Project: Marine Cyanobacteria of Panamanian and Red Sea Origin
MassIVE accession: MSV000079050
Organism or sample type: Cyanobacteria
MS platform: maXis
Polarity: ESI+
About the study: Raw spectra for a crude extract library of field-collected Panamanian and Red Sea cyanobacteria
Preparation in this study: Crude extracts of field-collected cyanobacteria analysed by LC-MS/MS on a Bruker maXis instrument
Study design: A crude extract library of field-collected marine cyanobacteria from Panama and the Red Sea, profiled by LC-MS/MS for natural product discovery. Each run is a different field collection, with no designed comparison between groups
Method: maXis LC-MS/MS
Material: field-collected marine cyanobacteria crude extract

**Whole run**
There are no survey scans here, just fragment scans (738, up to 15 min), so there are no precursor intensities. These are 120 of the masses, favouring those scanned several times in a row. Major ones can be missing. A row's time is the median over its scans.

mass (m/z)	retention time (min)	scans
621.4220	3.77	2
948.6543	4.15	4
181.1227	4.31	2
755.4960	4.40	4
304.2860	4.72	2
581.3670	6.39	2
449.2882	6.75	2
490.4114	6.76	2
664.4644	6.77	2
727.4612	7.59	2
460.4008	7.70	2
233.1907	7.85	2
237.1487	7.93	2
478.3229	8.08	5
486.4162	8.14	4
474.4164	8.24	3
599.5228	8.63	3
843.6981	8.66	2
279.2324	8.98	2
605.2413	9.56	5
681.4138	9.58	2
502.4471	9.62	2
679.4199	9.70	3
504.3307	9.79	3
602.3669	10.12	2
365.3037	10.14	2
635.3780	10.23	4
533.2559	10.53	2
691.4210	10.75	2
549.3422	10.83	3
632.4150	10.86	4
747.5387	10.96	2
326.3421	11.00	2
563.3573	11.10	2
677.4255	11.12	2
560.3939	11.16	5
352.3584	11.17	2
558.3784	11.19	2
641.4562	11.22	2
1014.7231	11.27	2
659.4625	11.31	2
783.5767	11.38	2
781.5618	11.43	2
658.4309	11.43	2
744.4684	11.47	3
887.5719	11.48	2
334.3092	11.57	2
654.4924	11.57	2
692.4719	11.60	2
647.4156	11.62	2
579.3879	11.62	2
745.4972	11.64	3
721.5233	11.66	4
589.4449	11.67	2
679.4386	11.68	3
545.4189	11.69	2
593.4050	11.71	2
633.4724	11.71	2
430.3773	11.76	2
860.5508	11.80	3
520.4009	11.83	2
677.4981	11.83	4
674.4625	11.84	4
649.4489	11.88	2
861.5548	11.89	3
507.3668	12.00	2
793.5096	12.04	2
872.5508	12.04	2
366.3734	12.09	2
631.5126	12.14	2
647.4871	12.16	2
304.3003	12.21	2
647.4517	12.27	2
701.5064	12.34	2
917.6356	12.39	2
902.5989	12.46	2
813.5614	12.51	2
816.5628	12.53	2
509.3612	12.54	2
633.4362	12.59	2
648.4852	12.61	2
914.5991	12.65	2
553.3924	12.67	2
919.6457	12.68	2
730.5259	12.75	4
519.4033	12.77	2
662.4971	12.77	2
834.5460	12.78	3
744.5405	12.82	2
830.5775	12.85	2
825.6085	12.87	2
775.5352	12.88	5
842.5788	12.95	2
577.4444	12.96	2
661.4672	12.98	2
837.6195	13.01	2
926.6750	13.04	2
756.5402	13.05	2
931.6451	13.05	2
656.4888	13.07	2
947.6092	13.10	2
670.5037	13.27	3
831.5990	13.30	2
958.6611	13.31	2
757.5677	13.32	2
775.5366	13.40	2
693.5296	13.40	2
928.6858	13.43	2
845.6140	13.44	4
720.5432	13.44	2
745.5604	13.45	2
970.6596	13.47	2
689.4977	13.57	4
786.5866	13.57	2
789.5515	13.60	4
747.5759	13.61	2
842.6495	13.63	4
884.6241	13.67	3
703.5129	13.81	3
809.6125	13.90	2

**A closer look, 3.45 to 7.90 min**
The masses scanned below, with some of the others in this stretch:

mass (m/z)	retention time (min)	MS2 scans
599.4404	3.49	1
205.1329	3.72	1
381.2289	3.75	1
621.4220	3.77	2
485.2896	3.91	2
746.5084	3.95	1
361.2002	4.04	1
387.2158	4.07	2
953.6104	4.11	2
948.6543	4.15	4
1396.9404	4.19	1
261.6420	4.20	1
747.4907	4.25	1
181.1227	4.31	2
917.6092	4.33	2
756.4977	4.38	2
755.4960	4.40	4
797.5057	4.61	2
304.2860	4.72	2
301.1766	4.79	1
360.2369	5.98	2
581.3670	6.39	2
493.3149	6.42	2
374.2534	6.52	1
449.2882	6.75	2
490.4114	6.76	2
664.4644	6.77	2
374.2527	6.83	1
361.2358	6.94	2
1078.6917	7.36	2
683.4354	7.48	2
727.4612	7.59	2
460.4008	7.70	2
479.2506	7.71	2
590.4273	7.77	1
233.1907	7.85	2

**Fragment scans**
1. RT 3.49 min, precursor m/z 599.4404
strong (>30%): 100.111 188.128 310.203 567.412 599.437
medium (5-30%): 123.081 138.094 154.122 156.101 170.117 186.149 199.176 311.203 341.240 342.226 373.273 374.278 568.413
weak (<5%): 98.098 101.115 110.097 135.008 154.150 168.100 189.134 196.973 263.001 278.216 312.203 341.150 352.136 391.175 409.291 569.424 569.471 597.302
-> Tentatively CCC(C)C(C(CC(=O)N1CCCC1C(OC)C(C)C(=O)O)OC)N(C)C(=O)C(NC(=O)C(C(C)C)N(C)C)C(C)C or a related isomer (C31H58N4O7, [M+H]+).
Peak formulas, by exact mass: 98.098: C6H12N+; 100.111: C6H14N+; 110.097: C7H12N+; 123.081: C8H11O+; 154.122: C9H16NO+; 156.101: C8H14NO2+; 170.117: C9H16NO2+; 186.149: C10H20NO2+; 188.128: C9H18NO3+; 310.203: C17H28NO4+; 311.203: C21H27O2+; 312.203: C13H30NO7+; 373.273: C19H37N2O5+; 567.412: C30H55N4O6+ loss of CH4O; 569.424: C30H57N4O6+ loss of CH2O; 599.437: C31H59N4O7+ (precursor)

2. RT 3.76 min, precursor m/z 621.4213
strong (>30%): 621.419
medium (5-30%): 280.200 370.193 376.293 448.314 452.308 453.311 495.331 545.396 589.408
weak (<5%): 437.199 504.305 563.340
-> Tentatively CCC(C)C(C(CC(=O)N1CCCC1C(OC)C(C)C(=O)O)OC)N(C)C(=O)C(NC(=O)C(C(C)C)N(C)C)C(C)C or a related isomer (C31H58N4O7, [M+Na]+). This ion alone may not settle the call.
Peak formulas, by exact mass: 370.193: C15H29N3NaO6+; 437.199: C18H30N4NaO7+; 504.305: C25H43N3NaO6+; 563.340: C27H48N4NaO7+ loss of C4H10; 621.419: C31H58N4NaO7+ (precursor)

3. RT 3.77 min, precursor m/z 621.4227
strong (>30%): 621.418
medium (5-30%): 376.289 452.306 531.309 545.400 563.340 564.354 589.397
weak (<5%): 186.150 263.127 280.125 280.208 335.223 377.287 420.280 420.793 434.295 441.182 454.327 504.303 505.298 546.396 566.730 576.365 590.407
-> Tentatively CCC(C)C(C(CC(=O)N1CCCC1C(OC)C(C)C(=O)O)OC)N(C)C(=O)C(NC(=O)C(C(C)C)N(C)C)C(C)C or a related isomer (C31H58N4O7, [M+Na]+). This ion alone may not settle the call.
Peak formulas, by exact mass: 186.150: C10H20NO2+; 280.125: C11H19N3NaO4+; 280.208: C20H26N+; 376.289: C23H38NO3+; 420.280: C21H39N3NaO4+; 504.303: C25H43N3NaO6+; 505.298: C24H42N4NaO6+; 563.340: C27H48N4NaO7+ loss of C4H10; 576.365: C29H51N3NaO7+ loss of C2H7N; 589.397: C30H54N4NaO6+ loss of CH4O; 621.418: C31H58N4NaO7+ (precursor)

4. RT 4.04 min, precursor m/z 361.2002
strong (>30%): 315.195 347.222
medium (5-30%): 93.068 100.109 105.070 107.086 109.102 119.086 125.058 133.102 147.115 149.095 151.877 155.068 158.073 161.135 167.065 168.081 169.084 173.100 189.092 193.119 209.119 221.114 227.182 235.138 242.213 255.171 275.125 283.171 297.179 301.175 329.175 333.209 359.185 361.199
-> Tentative composition C21H29O5+.

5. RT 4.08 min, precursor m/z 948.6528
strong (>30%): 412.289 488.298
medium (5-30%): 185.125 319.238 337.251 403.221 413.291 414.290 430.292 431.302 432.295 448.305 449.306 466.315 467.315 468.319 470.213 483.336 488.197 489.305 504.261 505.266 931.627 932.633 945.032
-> Tentative composition C52H90N3O12+. This ion alone may not settle the call.
Peak formulas, by exact mass: 319.238: C19H31N2O2+; 931.627: C52H87N2O12+ loss of NH3

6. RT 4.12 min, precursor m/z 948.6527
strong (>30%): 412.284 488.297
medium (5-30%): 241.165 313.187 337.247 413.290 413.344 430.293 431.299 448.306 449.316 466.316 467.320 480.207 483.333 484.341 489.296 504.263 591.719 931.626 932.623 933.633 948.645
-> Tentatively glycocholic acid, CC(CCC(=O)NCC(=O)O)C1CCC2C3C(O)CC4CC(O)CCC4(C)C3CC(O)C12C or a related isomer (C26H43NO6, [2M+NH4]+). This ion alone may not settle the call.
Peak formulas, by exact mass: 313.187: C13H29O8+; 337.247: C19H33N2O3+; 413.344: C28H45O2+; 931.626: C52H87N2O12+ loss of NH3; 932.623: C51H86N3O12+ loss of CH4; 948.645: C52H90N3O12+ (precursor)

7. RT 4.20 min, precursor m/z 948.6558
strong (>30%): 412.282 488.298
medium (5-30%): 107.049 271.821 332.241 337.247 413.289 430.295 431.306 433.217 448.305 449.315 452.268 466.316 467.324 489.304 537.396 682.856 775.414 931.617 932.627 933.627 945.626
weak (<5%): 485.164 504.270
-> [2M+NH4]+ of C26H43NO6; probably glycocholic acid, CC(CCC(=O)NCC(=O)O)C1CCC2C3C(O)CC4CC(O)CCC4(C)C3CC(O)C12C or a near isomer. This ion alone may not settle the call.
Peak formulas, by exact mass: 107.049: C7H7O+; 332.241: C17H34NO5+; 337.247: C19H33N2O3+; 431.306: C29H39N2O+; 931.617: C52H87N2O12+ loss of NH3; 932.627: C51H86N3O12+ loss of CH4

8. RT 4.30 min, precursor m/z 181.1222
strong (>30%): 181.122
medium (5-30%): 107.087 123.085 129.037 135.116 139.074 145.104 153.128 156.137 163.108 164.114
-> Composition C11H17O2+; not identified further.

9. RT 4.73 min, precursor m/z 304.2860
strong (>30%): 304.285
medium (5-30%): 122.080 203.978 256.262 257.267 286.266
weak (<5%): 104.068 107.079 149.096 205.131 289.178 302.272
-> Composition C17H38NO3+; not identified further. This scan alone may not settle the call.

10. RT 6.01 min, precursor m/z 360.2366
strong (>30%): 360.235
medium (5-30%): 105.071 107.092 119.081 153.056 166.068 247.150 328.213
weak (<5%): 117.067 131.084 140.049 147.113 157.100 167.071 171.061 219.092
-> Tentatively Curacin D, C=CCC(CCC=CC=CCCC=CC1CSC(C2CC2C)=N1)OC or a related isomer (C22H33NOS, [M+H]+).
Peak formulas, by exact mass: 105.071: C8H9+; 131.084: C10H11+; 140.049: C10H6N+; 157.100: C12H13+; 166.068: C9H12NS+; 247.150: C16H23S+; 328.213: C21H30NS+ loss of CH4O; 360.235: C22H34NOS+ (precursor)

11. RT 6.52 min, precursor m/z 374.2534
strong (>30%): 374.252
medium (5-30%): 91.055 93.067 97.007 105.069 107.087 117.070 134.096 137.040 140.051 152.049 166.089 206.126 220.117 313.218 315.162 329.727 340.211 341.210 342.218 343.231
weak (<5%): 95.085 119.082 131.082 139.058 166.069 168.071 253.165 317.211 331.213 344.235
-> Ion C23H36NOS+, likely [M+H]+ of C23H35NOS; structure open.
Peak formulas, by exact mass: 91.055: C7H7+; 95.085: C7H11+; 105.069: C8H9+; 107.087: C8H11+; 117.070: C9H9+; 134.096: C9H12N+; 139.058: C8H11S+; 140.051: C10H6N+; 152.049: C11H6N+; 166.069: C9H12NS+; 220.117: C13H18NS+; 253.165: C15H25OS+; 340.211: C22H30NS+; 374.252: C23H36NOS+ (precursor)
Possible structures for C23H35NOS [M+H]+ (probability): Curacin A, C=CCC(CCC(C)=CC=CCCC=CC1CSC(C2CC2C)=N1)OC: 47%; C=CCCC1=NC(C=CCCC=CC=C(C)CCC(CC=C)OC)CS1: 18%; CCCC(CCC(C)=CC=CCCC=Cc1csc(C2CC2C)n1)OC: 7%; none of these: 28%

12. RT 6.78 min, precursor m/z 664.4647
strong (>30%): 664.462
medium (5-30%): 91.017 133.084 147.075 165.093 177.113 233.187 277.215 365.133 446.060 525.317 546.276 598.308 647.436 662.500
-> Composition C34H66NO11+; not identified further. This scan alone may not settle the call.

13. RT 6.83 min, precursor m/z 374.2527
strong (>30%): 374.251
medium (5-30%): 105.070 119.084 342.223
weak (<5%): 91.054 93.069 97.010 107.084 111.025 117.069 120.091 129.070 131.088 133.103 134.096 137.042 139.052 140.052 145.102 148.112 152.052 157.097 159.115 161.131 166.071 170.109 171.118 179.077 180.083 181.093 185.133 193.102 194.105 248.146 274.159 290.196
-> Tentatively Curacin A, C=CCC(CCC(C)=CC=CCCC=CC1CSC(C2CC2C)=N1)OC (C23H35NOS, [M+H]+).
Peak formulas, by exact mass: 91.054: C7H7+; 93.069: C7H9+; 97.010: C5H5S+; 105.070: C8H9+; 107.084: C8H11+; 117.069: C9H9+; 119.084: C9H11+; 129.070: C10H9+; 131.088: C7H15S+; 134.096: C9H12N+; 137.042: C8H9S+; 140.052: C7H10NS+; 145.102: C11H13+; 148.112: C10H14N+; 152.052: C8H10NS+; 159.115: C12H15+; 161.131: C12H17+; 171.118: C13H15+; 185.133: C14H17+; 193.102: C15H13+; 248.146: C15H22NS+; 274.159: C17H24NS+; 290.196: C18H28NS+ loss of C5H8O; 342.223: C22H32NS+ loss of CH4O; 374.251: C23H36NOS+ (precursor)
Possible structures for C23H35NOS [M+H]+ (probability): Curacin A, C=CCC(CCC(C)=CC=CCCC=CC1CSC(C2CC2C)=N1)OC: 65%; C=CCCC1=NC(C=CCCC=CC=C(C)CCC(CC=C)OC)CS1: 3%; CC=CCC(CCC=CC=CCCC=CC1CSC(C2CC2C)=N1)OC (in silico): 3%; none of these: 29%

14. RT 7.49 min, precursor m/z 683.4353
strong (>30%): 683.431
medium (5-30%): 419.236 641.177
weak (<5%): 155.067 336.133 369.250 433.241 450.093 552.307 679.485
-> Tentatively CCCCCCCCCc1ccc(OCCOCCOCCOCCOCCOCCOCCOCCOCCOCCO)cc1 (C35H64O11, [M+Na]+). This ion alone may not settle the call.
Peak formulas, by exact mass: 155.067: C6H12NaO3+; 369.250: C17H37O8+; 419.236: C22H36NaO6+; 683.431: C35H64NaO11+ (precursor)

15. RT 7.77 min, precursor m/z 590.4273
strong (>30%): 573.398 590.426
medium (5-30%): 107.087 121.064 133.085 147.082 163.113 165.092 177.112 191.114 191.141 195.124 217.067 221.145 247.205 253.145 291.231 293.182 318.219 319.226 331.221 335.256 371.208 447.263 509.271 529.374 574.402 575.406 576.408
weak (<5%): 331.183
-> Ion C31H60NO9+, likely [M+NH4]+ of C31H56O9; structure open.
Peak formulas, by exact mass: 107.087: C8H11+; 121.064: C8H9O+; 147.082: C10H11O+; 163.113: C11H15O+; 165.092: C10H13O2+; 191.141: C13H19O+; 195.124: C8H19O5+; 217.067: C16H9O+; 247.205: C17H27O+; 253.145: C14H21O4+; 291.231: C19H31O2+; 319.226: C20H31O3+; 447.263: C22H39O9+; 529.374: C29H53O8+ loss of C2H7NO; 573.398: C31H57O9+ loss of NH3; 590.426: C31H60NO9+ (precursor)
Possible structures for C31H56O9 [M+NH4]+ (probability): CCCCCCCCCc1ccc(OCCOCCOCCOCCOCCOCCOCCOCCO)cc1: 38%; none of these: 62%

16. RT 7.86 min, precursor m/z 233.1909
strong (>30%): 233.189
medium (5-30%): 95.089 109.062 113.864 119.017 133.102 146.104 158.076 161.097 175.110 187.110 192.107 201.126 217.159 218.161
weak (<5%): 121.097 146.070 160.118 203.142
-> Composition C16H25O+; not identified further. This scan alone may not settle the call.

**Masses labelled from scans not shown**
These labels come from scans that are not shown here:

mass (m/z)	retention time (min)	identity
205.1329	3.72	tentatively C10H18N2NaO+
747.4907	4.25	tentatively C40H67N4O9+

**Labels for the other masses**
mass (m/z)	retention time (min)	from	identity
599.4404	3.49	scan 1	tentatively CCC(C)C(C(CC(=O)N1CCCC1C(OC)C(C)C(=O)O)OC)N(C)C(=O)C(NC(=O)C(C(C)C)N(C)C)C(C)C or an isomer, C31H58N4O7 [M+H]+
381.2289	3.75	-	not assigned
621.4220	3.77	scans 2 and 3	tentatively CCC(C)C(C(CC(=O)N1CCCC1C(OC)C(C)C(=O)O)OC)N(C)C(=O)C(NC(=O)C(C(C)C)N(C)C)C(C)C or an isomer, C31H58N4O7 [M+Na]+
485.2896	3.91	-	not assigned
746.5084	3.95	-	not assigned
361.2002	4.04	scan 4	tentatively C21H29O5+
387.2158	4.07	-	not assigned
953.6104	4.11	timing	probably [2M+Na]+ of the molecule that gives 948.6543 (likely glycocholic acid or an isomer)
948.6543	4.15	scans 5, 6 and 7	likely glycocholic acid or an isomer, C26H43NO6 [2M+NH4]+
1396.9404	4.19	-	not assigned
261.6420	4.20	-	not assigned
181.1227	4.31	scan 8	probably C11H17O2+
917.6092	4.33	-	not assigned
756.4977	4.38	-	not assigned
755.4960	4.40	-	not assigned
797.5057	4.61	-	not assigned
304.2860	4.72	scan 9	probably C17H38NO3+
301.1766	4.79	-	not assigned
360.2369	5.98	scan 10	tentatively Curacin D or an isomer, C22H33NOS [M+H]+
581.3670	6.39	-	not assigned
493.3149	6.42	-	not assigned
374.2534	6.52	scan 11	probably C23H35NOS [M+H]+
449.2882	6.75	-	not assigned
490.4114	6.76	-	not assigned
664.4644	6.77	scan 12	probably C34H66NO11+
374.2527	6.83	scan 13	tentatively Curacin A, C23H35NOS [M+H]+
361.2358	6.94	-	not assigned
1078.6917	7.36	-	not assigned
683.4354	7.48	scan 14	tentatively CCCCCCCCCc1ccc(OCCOCCOCCOCCOCCOCCOCCOCCOCCOCCO)cc1, C35H64O11 [M+Na]+, usually a lab contaminant
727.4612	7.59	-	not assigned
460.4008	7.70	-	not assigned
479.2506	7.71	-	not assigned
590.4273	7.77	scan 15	probably C31H56O9 [M+NH4]+
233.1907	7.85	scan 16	probably C16H25O+

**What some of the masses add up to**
- At 4.15 min, 2 masses probably come from one molecule, likely glycocholic acid or an isomer (C26H43NO6): 948.6543 [2M+NH4]+ and 953.6104 [2M+Na]+.